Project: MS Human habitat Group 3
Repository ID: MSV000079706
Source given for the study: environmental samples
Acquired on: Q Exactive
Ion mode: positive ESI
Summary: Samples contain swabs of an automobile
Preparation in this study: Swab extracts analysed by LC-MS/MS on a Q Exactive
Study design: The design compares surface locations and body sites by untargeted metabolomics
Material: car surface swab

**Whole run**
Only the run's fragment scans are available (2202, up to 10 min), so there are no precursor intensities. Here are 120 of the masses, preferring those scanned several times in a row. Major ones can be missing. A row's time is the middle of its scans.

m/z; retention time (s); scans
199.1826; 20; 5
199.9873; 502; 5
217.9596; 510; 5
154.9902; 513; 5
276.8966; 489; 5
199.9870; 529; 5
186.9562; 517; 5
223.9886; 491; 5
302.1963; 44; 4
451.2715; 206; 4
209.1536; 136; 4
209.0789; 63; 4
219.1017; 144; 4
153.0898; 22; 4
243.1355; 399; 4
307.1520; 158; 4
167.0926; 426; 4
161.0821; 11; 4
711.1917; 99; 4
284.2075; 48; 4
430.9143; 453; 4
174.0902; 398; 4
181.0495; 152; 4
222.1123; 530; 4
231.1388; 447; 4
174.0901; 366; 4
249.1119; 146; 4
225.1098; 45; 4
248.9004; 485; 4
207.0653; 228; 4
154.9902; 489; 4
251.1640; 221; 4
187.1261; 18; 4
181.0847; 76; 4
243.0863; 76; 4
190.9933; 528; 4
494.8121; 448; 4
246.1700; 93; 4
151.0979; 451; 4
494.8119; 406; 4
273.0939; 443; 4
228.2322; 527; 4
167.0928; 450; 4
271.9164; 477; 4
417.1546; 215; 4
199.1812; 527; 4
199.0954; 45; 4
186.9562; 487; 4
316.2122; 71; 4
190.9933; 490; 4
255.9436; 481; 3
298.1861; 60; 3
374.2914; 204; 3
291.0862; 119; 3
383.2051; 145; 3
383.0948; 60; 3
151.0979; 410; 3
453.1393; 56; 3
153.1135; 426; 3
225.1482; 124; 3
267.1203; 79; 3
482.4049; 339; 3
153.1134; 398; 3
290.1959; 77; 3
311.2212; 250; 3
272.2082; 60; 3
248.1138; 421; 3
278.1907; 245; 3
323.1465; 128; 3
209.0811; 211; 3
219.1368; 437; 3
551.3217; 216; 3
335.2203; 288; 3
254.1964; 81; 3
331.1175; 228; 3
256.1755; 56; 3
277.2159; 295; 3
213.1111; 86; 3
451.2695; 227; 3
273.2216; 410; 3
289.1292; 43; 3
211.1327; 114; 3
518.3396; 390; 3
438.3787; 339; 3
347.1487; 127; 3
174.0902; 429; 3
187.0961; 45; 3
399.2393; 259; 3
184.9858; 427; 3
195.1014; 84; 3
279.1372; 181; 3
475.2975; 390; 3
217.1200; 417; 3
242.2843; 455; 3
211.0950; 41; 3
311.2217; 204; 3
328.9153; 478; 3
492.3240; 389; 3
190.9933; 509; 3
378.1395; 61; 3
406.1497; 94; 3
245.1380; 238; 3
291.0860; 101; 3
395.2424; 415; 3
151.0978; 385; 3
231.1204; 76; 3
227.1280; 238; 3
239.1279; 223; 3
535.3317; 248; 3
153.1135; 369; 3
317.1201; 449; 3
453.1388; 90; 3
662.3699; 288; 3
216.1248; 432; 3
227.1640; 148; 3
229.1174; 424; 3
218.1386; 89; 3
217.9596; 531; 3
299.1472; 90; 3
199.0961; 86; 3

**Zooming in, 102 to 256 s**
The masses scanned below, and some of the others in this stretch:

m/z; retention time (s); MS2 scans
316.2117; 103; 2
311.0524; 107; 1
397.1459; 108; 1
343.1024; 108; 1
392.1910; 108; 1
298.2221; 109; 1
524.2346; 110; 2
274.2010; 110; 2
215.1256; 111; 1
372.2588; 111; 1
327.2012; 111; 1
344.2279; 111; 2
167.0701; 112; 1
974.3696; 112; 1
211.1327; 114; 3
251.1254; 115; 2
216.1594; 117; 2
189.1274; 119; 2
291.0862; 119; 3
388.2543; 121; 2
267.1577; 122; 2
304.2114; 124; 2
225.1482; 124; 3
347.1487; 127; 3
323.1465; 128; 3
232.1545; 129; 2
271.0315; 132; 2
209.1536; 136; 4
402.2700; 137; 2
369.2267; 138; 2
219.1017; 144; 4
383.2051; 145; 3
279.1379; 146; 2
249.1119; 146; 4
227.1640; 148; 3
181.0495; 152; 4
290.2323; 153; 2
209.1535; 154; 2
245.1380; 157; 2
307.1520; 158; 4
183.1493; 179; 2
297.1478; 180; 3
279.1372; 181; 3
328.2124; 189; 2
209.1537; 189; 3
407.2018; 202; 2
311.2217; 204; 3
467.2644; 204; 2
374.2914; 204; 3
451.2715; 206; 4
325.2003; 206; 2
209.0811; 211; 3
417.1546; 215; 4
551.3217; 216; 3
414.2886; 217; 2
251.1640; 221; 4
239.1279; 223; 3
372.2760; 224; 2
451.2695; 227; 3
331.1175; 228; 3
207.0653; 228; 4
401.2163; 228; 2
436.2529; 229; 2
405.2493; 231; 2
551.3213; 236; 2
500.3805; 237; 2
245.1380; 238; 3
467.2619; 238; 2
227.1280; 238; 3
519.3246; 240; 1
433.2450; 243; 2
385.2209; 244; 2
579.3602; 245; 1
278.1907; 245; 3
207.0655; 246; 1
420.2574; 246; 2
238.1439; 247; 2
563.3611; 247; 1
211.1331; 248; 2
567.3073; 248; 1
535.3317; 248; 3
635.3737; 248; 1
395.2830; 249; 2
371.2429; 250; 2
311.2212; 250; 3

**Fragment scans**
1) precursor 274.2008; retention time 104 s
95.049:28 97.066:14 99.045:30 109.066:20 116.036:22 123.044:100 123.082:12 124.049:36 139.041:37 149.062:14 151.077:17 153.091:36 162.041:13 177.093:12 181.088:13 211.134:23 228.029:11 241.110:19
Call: Reads as inorganic or metal-containing ion. A better scan would help confirm this. Confidence 0.78.

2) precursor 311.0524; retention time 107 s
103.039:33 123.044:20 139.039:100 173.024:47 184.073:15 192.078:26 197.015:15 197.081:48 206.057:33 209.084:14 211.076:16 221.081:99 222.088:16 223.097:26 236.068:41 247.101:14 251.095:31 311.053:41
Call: Composition C15H12NaO6+; not identified further. This ion alone may not settle the call.

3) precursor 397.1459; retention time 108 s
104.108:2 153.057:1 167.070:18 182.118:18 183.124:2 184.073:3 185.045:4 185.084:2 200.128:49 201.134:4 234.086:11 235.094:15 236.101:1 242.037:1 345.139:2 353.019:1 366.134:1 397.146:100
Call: Tentative composition C17H26NaO9+. A better scan would help confirm this.

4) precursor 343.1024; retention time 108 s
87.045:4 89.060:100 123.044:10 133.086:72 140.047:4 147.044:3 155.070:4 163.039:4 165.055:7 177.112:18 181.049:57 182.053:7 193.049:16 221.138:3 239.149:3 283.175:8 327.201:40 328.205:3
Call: [M+H-H2O]+ of C15H20O10; a weak lead is COc1cc(C(=O)OCC2OC(O)C(O)C(O)C2O)cc(OC)c1O or something close to it. A better scan would help confirm this. Confidence 0.51.
Structure candidates for C15H20O10 [M+H-H2O]+, most likely first:
  COc1cc(C(=O)OCC2OC(O)C(O)C(O)C2O)cc(OC)c1O 0.34
  Benzoic acid + 1O, 2MeO, O-Hex, COc1cc(C(=O)OC2OC(CO)C(O)C(O)C2O)cc(OC)c1O 0.05
  other 0.61
Peaks:
  193.049 C10H9O4+
  181.049 C9H9O4+
  165.055 C9H9O3+
  133.086 C6H13O3+
  123.044 C7H7O2+
  89.060 C4H9O2+

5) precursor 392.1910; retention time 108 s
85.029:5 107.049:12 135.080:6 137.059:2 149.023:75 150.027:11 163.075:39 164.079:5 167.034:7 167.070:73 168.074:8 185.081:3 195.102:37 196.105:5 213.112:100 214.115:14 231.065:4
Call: [M+NH4]+ of C17H26O9; a weak lead is Dihydrosyringin, COc1cc(CCCO)cc(OC)c1OC1OC(CO)C(O)C(O)C1O or something close to it. Confidence 0.62. Likely class: Organooxygen compounds.
Peaks:
  213.112 C11H17O4+
  195.102 C11H15O3+
  167.070 C9H11O3+
  167.034 C8H7O4+
  163.075 C10H11O2+
  149.023 C8H5O3+
  107.049 C7H7O+
  85.029 C4H5O2+

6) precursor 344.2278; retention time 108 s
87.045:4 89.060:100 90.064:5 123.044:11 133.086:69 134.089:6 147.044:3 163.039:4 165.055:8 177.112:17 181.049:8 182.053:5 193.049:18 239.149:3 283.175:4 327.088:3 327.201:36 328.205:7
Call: [M+NH4]+ of C14H30O8, probably heptaethylene glycol, OCCOCCOCCOCCOCCOCCOCCO. Confidence 0.80.
Structure candidates for C14H30O8 [M+NH4]+, most likely first:
  heptaethylene glycol, OCCOCCOCCOCCOCCOCCOCCO 0.80
  other 0.20
Peaks:
  327.201 C14H31O8+ (loss of NH3)
  283.175 C12H27O7+ (piece *OCCOCCOCCOCCOCCOCCO)
  177.112 C8H17O4+ (piece *CCOCCOCCOCCO)
  165.055 C9H9O3+
  133.086 C6H13O3+ (piece *CCOCCOCCO)
  123.044 C7H7O2+
  89.060 C4H9O2+ (piece *CCOCCO)

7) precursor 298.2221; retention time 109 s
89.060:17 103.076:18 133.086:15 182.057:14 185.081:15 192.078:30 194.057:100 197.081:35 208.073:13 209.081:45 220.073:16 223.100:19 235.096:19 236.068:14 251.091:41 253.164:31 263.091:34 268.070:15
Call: Composition C13H32NO6+; not identified further. A better scan would help confirm this. Some main peaks are unassigned, so the spectrum may be mixed.

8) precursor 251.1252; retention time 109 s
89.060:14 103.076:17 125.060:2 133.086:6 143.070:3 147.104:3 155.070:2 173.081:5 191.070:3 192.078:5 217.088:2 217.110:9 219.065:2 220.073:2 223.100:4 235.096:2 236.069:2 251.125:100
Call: Likely formula C12H20O4 ([M+Na]+, ion C12H20NaO4+). A better scan would help confirm this. Confidence 0.86.
Peaks:
  251.125 C12H20NaO4+ precursor
  173.081 C8H13O4+ (loss of C4H7Na)
  155.070 C8H11O3+ (loss of C4H9NaO)
  143.070 C7H11O3+
  133.086 C6H13O3+
  125.060 C7H9O2+
  103.076 C5H11O2+
  89.060 C4H9O2+

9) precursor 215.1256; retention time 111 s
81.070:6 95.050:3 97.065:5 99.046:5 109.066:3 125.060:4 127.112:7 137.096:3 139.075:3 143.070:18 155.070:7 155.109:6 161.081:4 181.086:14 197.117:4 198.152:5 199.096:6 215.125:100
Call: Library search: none. No formula scored well.

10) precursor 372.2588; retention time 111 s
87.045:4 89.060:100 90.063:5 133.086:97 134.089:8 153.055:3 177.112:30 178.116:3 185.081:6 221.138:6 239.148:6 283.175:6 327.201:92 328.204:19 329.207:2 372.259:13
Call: Likely formula C16H34O8 ([M+NH4]+, ion C16H38NO8+). Confidence 0.87. Likely class: Organooxygen compounds.
Peaks:
  372.259 C16H38NO8+ precursor
  327.201 C14H31O8+ (loss of C2H7N)
  283.175 C12H27O7+ (loss of C4H11NO)
  239.148 C10H23O6+
  185.081 C9H13O4+
  177.112 C8H17O4+
  133.086 C6H13O3+
  89.060 C4H9O2+
  87.045 C4H7O2+

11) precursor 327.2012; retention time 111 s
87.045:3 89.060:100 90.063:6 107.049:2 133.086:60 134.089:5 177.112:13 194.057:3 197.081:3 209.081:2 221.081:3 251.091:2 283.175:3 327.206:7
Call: Elutes with scan 6, and the two masses fit one molecule, C14H30O8, as [M+NH4]+ there and [M+H]+ here. [M+H]+ of C14H30O8: heptaethylene glycol, OCCOCCOCCOCCOCCOCCOCCO. Confidence 0.95. Likely class: Organooxygen compounds.
Structure candidates for C14H30O8 [M+H]+, most likely first:
  heptaethylene glycol, OCCOCCOCCOCCOCCOCCOCCO 0.95
  other 0.05
Peaks:
  177.112 C8H17O4+ (piece *CCOCCOCCOCCO)
  133.086 C6H13O3+ (piece *CCOCCOCCO)
  89.060 C4H9O2+ (piece *CCOCCO)

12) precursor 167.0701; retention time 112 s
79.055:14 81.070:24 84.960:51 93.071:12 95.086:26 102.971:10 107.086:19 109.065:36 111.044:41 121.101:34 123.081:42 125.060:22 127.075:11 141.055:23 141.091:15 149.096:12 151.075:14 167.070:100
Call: Composition C9H11O3+; not identified further. Confidence 1.00.
Peaks:
  167.070 C9H11O3+ precursor
  141.055 C7H9O3+ (loss of C2H2)
  125.060 C7H9O2+ (loss of C2H2O)
  111.044 C6H7O2+ (loss of C3H4O)
  109.065 C7H9O+ (loss of C2H2O2)
  95.086 C7H11+ (loss of C2O3)
  81.070 C6H9+ (loss of C3H2O3)
  79.055 C6H7+ (loss of C3H4O3)

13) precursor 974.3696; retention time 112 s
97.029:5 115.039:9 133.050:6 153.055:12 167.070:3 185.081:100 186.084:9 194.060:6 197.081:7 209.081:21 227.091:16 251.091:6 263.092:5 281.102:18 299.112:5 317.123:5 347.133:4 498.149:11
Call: Tentative composition C40H64NO26+. Confidence 0.67.
Peaks:
  498.149 C36H20NO2+
  347.133 C15H23O9+
  317.123 C14H21O8+
  299.112 C14H19O7+
  281.102 C14H17O6+
  263.092 C14H15O5+
  251.091 C13H15O5+
  227.091 C11H15O5+
  209.081 C11H13O4+
  197.081 C10H13O4+
  194.060 C13H8NO+
  185.081 C9H13O4+
  153.055 C8H9O3+
  133.050 C5H9O4+
  115.039 C5H7O3+
  97.029 C5H5O2+

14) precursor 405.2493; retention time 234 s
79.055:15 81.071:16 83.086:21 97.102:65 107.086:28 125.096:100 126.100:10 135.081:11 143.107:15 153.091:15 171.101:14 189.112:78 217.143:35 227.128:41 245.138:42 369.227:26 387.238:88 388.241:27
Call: Tentative composition C20H37O8+.
Peaks:
  387.238 C20H35O7+ (loss of H2O)
  369.227 C20H33O6+ (loss of 2 H2O)
  245.138 C12H21O5+
  227.128 C12H19O4+
  217.143 C11H21O4+
  189.112 C9H17O4+
  171.101 C9H15O3+
  153.091 C9H13O2+
  143.107 C8H15O2+
  107.086 C8H11+
  97.102 C7H13+
  83.086 C6H11+
  81.071 C6H9+
  79.055 C6H7+

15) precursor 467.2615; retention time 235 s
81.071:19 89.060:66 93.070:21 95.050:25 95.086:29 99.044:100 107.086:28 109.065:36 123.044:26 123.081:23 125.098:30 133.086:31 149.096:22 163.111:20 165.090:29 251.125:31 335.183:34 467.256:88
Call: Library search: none. Candidate ion formulas, none certain: C23H40NaO8+, score 0.09. Fragments with one fitting formula: 149.096 C10H13O+, 133.086 C6H13O3+, 109.065 C7H9O+, 107.086 C8H11+, 99.044 C5H7O2+, 95.086 C7H11+, 95.050 C6H7O+, 93.070 C7H9+, 89.060 C4H9O2+, 81.071 C6H9+.

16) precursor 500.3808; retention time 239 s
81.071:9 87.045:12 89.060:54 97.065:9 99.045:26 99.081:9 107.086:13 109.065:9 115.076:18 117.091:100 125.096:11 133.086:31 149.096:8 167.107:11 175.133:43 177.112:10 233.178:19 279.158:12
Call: Likely formula C24H50O9 ([M+NH4]+, ion C24H54NO9+). Confidence 0.81.
Structure candidates for C24H50O9 [M+NH4]+, most likely first:
  PPG (8), CC(O)COC(C)COC(C)COC(C)COC(C)COC(C)COC(C)COC(C)CO 0.10
  other 0.90
Peaks:
  233.178 C15H23NO+•
  177.112 C8H17O4+
  175.133 C9H19O3+
  167.107 C10H15O2+
  149.096 C10H13O+
  133.086 C6H13O3+
  117.091 C6H13O2+
  115.076 C6H11O2+
  109.065 C7H9O+
  107.086 C8H11+
  99.081 C6H11O+
  99.045 C5H7O2+
  97.065 C6H9O+
  89.060 C4H9O2+
  87.045 C4H7O2+
  81.071 C6H9+

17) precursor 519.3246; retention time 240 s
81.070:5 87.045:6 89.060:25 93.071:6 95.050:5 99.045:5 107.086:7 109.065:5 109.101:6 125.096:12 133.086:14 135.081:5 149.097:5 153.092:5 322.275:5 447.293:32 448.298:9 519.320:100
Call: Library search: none. No formula scored well. Fragments with one fitting formula: 153.092 C9H13O2+, 149.097 C10H13O+, 133.086 C6H13O3+, 109.101 C8H13+, 109.065 C7H9O+, 107.086 C8H11+, 99.045 C5H7O2+, 93.071 C7H9+, 89.060 C4H9O2+, 87.045 C4H7O2+, 81.070 C6H9+.

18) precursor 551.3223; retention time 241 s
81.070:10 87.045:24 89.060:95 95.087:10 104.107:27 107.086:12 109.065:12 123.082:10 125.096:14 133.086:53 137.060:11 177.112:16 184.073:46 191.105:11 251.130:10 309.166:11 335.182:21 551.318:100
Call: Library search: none. No formula scored well. Fragments with one fitting formula: 133.086 C6H13O3+, 109.065 C7H9O+, 107.086 C8H11+, 104.107 C5H14NO+, 89.060 C4H9O2+, 87.045 C4H7O2+, 81.070 C6H9+.

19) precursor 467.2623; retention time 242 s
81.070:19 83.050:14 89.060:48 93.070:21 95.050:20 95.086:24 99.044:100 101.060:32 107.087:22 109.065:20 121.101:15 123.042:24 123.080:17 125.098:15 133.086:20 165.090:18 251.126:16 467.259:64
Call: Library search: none. No formula scored well. Fragments with one fitting formula: 133.086 C6H13O3+, 121.101 C9H13+, 109.065 C7H9O+, 101.060 C5H9O2+, 99.044 C5H7O2+, 95.086 C7H11+, 95.050 C6H7O+, 93.070 C7H9+, 89.060 C4H9O2+, 83.050 C5H7O+, 81.070 C6H9+.

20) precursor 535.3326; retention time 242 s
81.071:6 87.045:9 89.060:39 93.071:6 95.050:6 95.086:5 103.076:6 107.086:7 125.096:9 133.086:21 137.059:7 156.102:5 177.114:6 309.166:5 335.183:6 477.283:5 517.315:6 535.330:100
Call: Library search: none. No formula scored well. Fragments with one fitting formula: 156.102 C8H14NO2+, 133.086 C6H13O3+, 107.086 C8H11+, 103.076 C5H11O2+, 95.086 C7H11+, 95.050 C6H7O+, 93.071 C7H9+, 89.060 C4H9O2+, 87.045 C4H7O2+, 81.071 C6H9+.

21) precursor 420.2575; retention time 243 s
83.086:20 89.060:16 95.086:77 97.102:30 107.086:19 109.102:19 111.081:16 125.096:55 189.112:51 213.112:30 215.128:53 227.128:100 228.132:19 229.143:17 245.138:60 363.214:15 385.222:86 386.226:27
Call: Tentative composition C20H38NO8+.
Peaks:
  385.222 C20H33O7+ (loss of H2O + NH3)
  245.138 C12H21O5+
  229.143 C12H21O4+
  227.128 C12H19O4+
  215.128 C11H19O4+
  213.112 C11H17O4+
  189.112 C9H17O4+
  111.081 C7H11O+
  109.102 C8H13+
  107.086 C8H11+
  97.102 C7H13+
  95.086 C7H11+
  89.060 C4H9O2+
  83.086 C6H11+

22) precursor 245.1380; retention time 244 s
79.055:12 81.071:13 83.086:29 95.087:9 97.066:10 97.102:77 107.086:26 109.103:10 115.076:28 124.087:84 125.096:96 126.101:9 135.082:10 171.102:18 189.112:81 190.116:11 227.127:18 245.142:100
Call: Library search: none. No formula scored well. Neutral losses: H2O to 227.127, C6H10O5 to 83.086. Fragments with one fitting formula: 171.102 C9H15O3+, 124.087 C6H10N3+, 115.076 C6H11O2+, 107.086 C8H11+, 97.102 C7H13+, 83.086 C6H11+, 81.071 C6H9+, 79.055 C6H7+.

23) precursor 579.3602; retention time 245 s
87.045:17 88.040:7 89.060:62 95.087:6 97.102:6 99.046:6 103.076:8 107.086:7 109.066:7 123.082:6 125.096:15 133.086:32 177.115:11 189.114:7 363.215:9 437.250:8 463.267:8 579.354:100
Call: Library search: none. No formula scored well. Fragments with one fitting formula: 133.086 C6H13O3+, 107.086 C8H11+, 103.076 C5H11O2+, 89.060 C4H9O2+, 88.040 C3H6NO2+, 87.045 C4H7O2+.

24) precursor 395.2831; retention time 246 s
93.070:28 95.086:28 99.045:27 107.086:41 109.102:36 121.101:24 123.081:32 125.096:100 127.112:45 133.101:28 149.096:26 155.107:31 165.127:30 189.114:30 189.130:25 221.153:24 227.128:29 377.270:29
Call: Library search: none. No formula scored well. Fragments with one fitting formula: 133.101 C10H13+, 127.112 C8H15O+, 121.101 C9H13+, 109.102 C8H13+, 107.086 C8H11+, 99.045 C5H7O2+, 95.086 C7H11+, 93.070 C7H9+.

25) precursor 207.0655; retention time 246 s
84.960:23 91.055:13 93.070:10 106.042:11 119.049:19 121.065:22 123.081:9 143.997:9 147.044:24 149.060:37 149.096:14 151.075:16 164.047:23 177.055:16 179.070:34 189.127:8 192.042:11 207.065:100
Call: Tentative composition C11H11O4+. Confidence 0.81.
Peaks:
  207.065 C11H11O4+ precursor
  192.042 C10H8O4+•
  179.070 C10H11O3+ (loss of CO)
  177.055 C10H9O3+ (loss of CH2O)
  164.047 C9H8O3+•
  151.075 C9H11O2+ (loss of C2O2)
  149.060 C9H9O2+ (loss of C2H2O2)
  147.044 C9H7O2+ (loss of C2H4O2)
  121.065 C8H9O+ (loss of C3H2O3)
  119.049 C8H7O+ (loss of C3H4O3)
  106.042 C7H6O+•
  93.070 C7H9+
  91.055 C7H7+

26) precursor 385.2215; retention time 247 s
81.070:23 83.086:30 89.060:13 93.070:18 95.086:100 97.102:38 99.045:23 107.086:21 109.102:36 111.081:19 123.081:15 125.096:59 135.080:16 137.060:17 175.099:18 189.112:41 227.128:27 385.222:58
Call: Tentative composition C20H33O7+. This ion alone may not settle the call. Confidence 0.82.
Peaks:
  385.222 C20H33O7+ precursor
  227.128 C12H19O4+
  189.112 C9H17O4+
  137.060 C8H9O2+
  111.081 C7H11O+
  109.102 C8H13+
  107.086 C8H11+
  99.045 C5H7O2+
  97.102 C7H13+
  95.086 C7H11+
  93.070 C7H9+
  89.060 C4H9O2+
  83.086 C6H11+
  81.070 C6H9+

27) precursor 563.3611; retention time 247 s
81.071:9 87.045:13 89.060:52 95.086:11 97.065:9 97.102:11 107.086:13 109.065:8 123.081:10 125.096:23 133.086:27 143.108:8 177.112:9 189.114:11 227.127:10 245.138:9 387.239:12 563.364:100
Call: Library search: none. No formula scored well. Fragments with one fitting formula: 133.086 C6H13O3+, 109.065 C7H9O+, 107.086 C8H11+, 97.102 C7H13+, 97.065 C6H9O+, 95.086 C7H11+, 89.060 C4H9O2+, 87.045 C4H7O2+, 81.071 C6H9+.

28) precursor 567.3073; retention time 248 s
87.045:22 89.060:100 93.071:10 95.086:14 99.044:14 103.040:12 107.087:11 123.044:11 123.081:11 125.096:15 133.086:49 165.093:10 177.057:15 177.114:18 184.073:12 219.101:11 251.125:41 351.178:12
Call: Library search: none. No formula scored well. Fragments with one fitting formula: 133.086 C6H13O3+, 99.044 C5H7O2+, 95.086 C7H11+, 89.060 C4H9O2+, 87.045 C4H7O2+.

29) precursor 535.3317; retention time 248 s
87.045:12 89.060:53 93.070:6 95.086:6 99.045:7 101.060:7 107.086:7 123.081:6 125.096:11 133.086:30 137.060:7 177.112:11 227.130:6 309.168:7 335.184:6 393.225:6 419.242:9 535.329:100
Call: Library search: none. No formula scored well. Fragments with one fitting formula: 133.086 C6H13O3+, 107.086 C8H11+, 101.060 C5H9O2+, 99.045 C5H7O2+, 95.086 C7H11+, 93.070 C7H9+, 89.060 C4H9O2+, 87.045 C4H7O2+.

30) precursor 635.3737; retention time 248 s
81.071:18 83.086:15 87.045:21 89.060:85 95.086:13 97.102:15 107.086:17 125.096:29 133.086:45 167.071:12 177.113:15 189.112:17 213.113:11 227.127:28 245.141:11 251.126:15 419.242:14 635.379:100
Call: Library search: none. No formula scored well. Fragments with one fitting formula: 167.071 C9H11O3+, 133.086 C6H13O3+, 107.086 C8H11+, 97.102 C7H13+, 95.086 C7H11+, 89.060 C4H9O2+, 87.045 C4H7O2+, 83.086 C6H11+, 81.071 C6H9+.

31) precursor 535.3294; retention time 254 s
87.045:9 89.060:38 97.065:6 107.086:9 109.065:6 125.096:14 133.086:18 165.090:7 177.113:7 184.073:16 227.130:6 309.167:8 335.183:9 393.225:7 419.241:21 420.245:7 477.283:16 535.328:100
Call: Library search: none. No formula scored well. Fragments with one fitting formula: 133.086 C6H13O3+, 109.065 C7H9O+, 107.086 C8H11+, 97.065 C6H9O+, 89.060 C4H9O2+, 87.045 C4H7O2+.

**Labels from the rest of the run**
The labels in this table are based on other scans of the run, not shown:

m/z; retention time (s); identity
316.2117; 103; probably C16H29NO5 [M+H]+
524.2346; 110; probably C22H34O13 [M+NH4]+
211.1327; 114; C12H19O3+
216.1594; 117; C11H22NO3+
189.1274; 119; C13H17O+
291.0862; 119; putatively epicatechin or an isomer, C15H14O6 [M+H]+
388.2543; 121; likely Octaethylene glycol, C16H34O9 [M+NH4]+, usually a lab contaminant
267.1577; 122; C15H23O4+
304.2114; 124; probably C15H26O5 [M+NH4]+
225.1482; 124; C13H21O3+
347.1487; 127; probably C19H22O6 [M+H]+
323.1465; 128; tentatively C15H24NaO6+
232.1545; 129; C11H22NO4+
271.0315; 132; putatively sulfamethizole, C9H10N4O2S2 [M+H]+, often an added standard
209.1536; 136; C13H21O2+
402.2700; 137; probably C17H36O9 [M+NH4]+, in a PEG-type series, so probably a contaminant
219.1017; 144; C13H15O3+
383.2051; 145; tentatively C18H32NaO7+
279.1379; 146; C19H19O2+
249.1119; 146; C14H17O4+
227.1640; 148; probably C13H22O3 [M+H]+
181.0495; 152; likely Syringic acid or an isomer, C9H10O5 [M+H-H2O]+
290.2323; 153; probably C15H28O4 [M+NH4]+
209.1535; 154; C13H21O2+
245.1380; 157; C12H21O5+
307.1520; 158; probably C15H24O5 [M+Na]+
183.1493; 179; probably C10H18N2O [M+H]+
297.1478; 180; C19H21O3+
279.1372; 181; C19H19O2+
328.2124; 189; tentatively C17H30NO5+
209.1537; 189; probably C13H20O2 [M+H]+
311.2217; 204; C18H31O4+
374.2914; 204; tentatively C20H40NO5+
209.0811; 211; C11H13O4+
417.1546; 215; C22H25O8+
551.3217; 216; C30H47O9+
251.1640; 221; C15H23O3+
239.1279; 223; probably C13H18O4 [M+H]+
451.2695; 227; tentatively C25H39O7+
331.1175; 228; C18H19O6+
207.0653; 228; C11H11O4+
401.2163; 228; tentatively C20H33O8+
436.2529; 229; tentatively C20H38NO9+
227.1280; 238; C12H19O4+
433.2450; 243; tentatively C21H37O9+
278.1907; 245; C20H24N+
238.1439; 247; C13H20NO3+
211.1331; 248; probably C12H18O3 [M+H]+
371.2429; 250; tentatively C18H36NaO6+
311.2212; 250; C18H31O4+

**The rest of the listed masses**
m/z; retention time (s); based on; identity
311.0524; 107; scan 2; probably C15H12NaO6+
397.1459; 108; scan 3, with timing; probably [M+Na]+ of the molecule that gives 392.1910 (tentatively Dihydrosyringin or an isomer)
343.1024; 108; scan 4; tentatively COc1cc(C(=O)OCC2OC(O)C(O)C(O)C2O)cc(OC)c1O or an isomer, C15H20O10 [M+H-H2O]+
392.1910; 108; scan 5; tentatively Dihydrosyringin or an isomer, C17H26O9 [M+NH4]+
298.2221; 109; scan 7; probably C13H32NO6+ (the spectrum may be mixed), in a PEG-type series, so probably a contaminant
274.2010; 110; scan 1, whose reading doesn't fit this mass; unassigned
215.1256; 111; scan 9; unassigned
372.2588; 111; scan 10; probably C16H34O8 [M+NH4]+, in a PEG-type series, so probably a contaminant
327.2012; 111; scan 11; heptaethylene glycol, C14H30O8 [M+H]+, usually a lab contaminant
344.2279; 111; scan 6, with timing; probably [M+NH4]+ of the molecule that gives 327.2012 (heptaethylene glycol), usually a lab contaminant
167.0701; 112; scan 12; C9H11O3+
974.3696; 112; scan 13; tentatively C40H64NO26+
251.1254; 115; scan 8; probably C12H20O4 [M+Na]+
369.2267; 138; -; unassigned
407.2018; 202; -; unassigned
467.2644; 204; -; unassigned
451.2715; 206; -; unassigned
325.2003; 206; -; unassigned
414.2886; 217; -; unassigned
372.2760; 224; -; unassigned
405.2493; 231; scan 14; tentatively C20H37O8+
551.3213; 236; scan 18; unassigned
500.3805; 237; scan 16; probably C24H50O9 [M+NH4]+
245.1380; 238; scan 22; unassigned
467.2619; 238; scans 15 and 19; unassigned
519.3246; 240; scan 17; unassigned
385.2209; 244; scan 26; tentatively C20H33O7+
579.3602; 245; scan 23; unassigned
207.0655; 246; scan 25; tentatively C11H11O4+
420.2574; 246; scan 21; tentatively C20H38NO8+
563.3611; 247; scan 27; unassigned
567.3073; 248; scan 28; unassigned
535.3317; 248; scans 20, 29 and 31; unassigned
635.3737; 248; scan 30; unassigned
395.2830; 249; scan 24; unassigned

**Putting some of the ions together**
- At 108 s, 2 masses probably come from one molecule, tentatively Dihydrosyringin or an isomer (C17H26O9): 392.1910 [M+NH4]+ and 397.1459 [M+Na]+.
- At 111 s, 2 masses probably come from one molecule, heptaethylene glycol (C14H30O8), usually a lab contaminant: 327.2012 [M+H]+ and 344.2279 [M+NH4]+.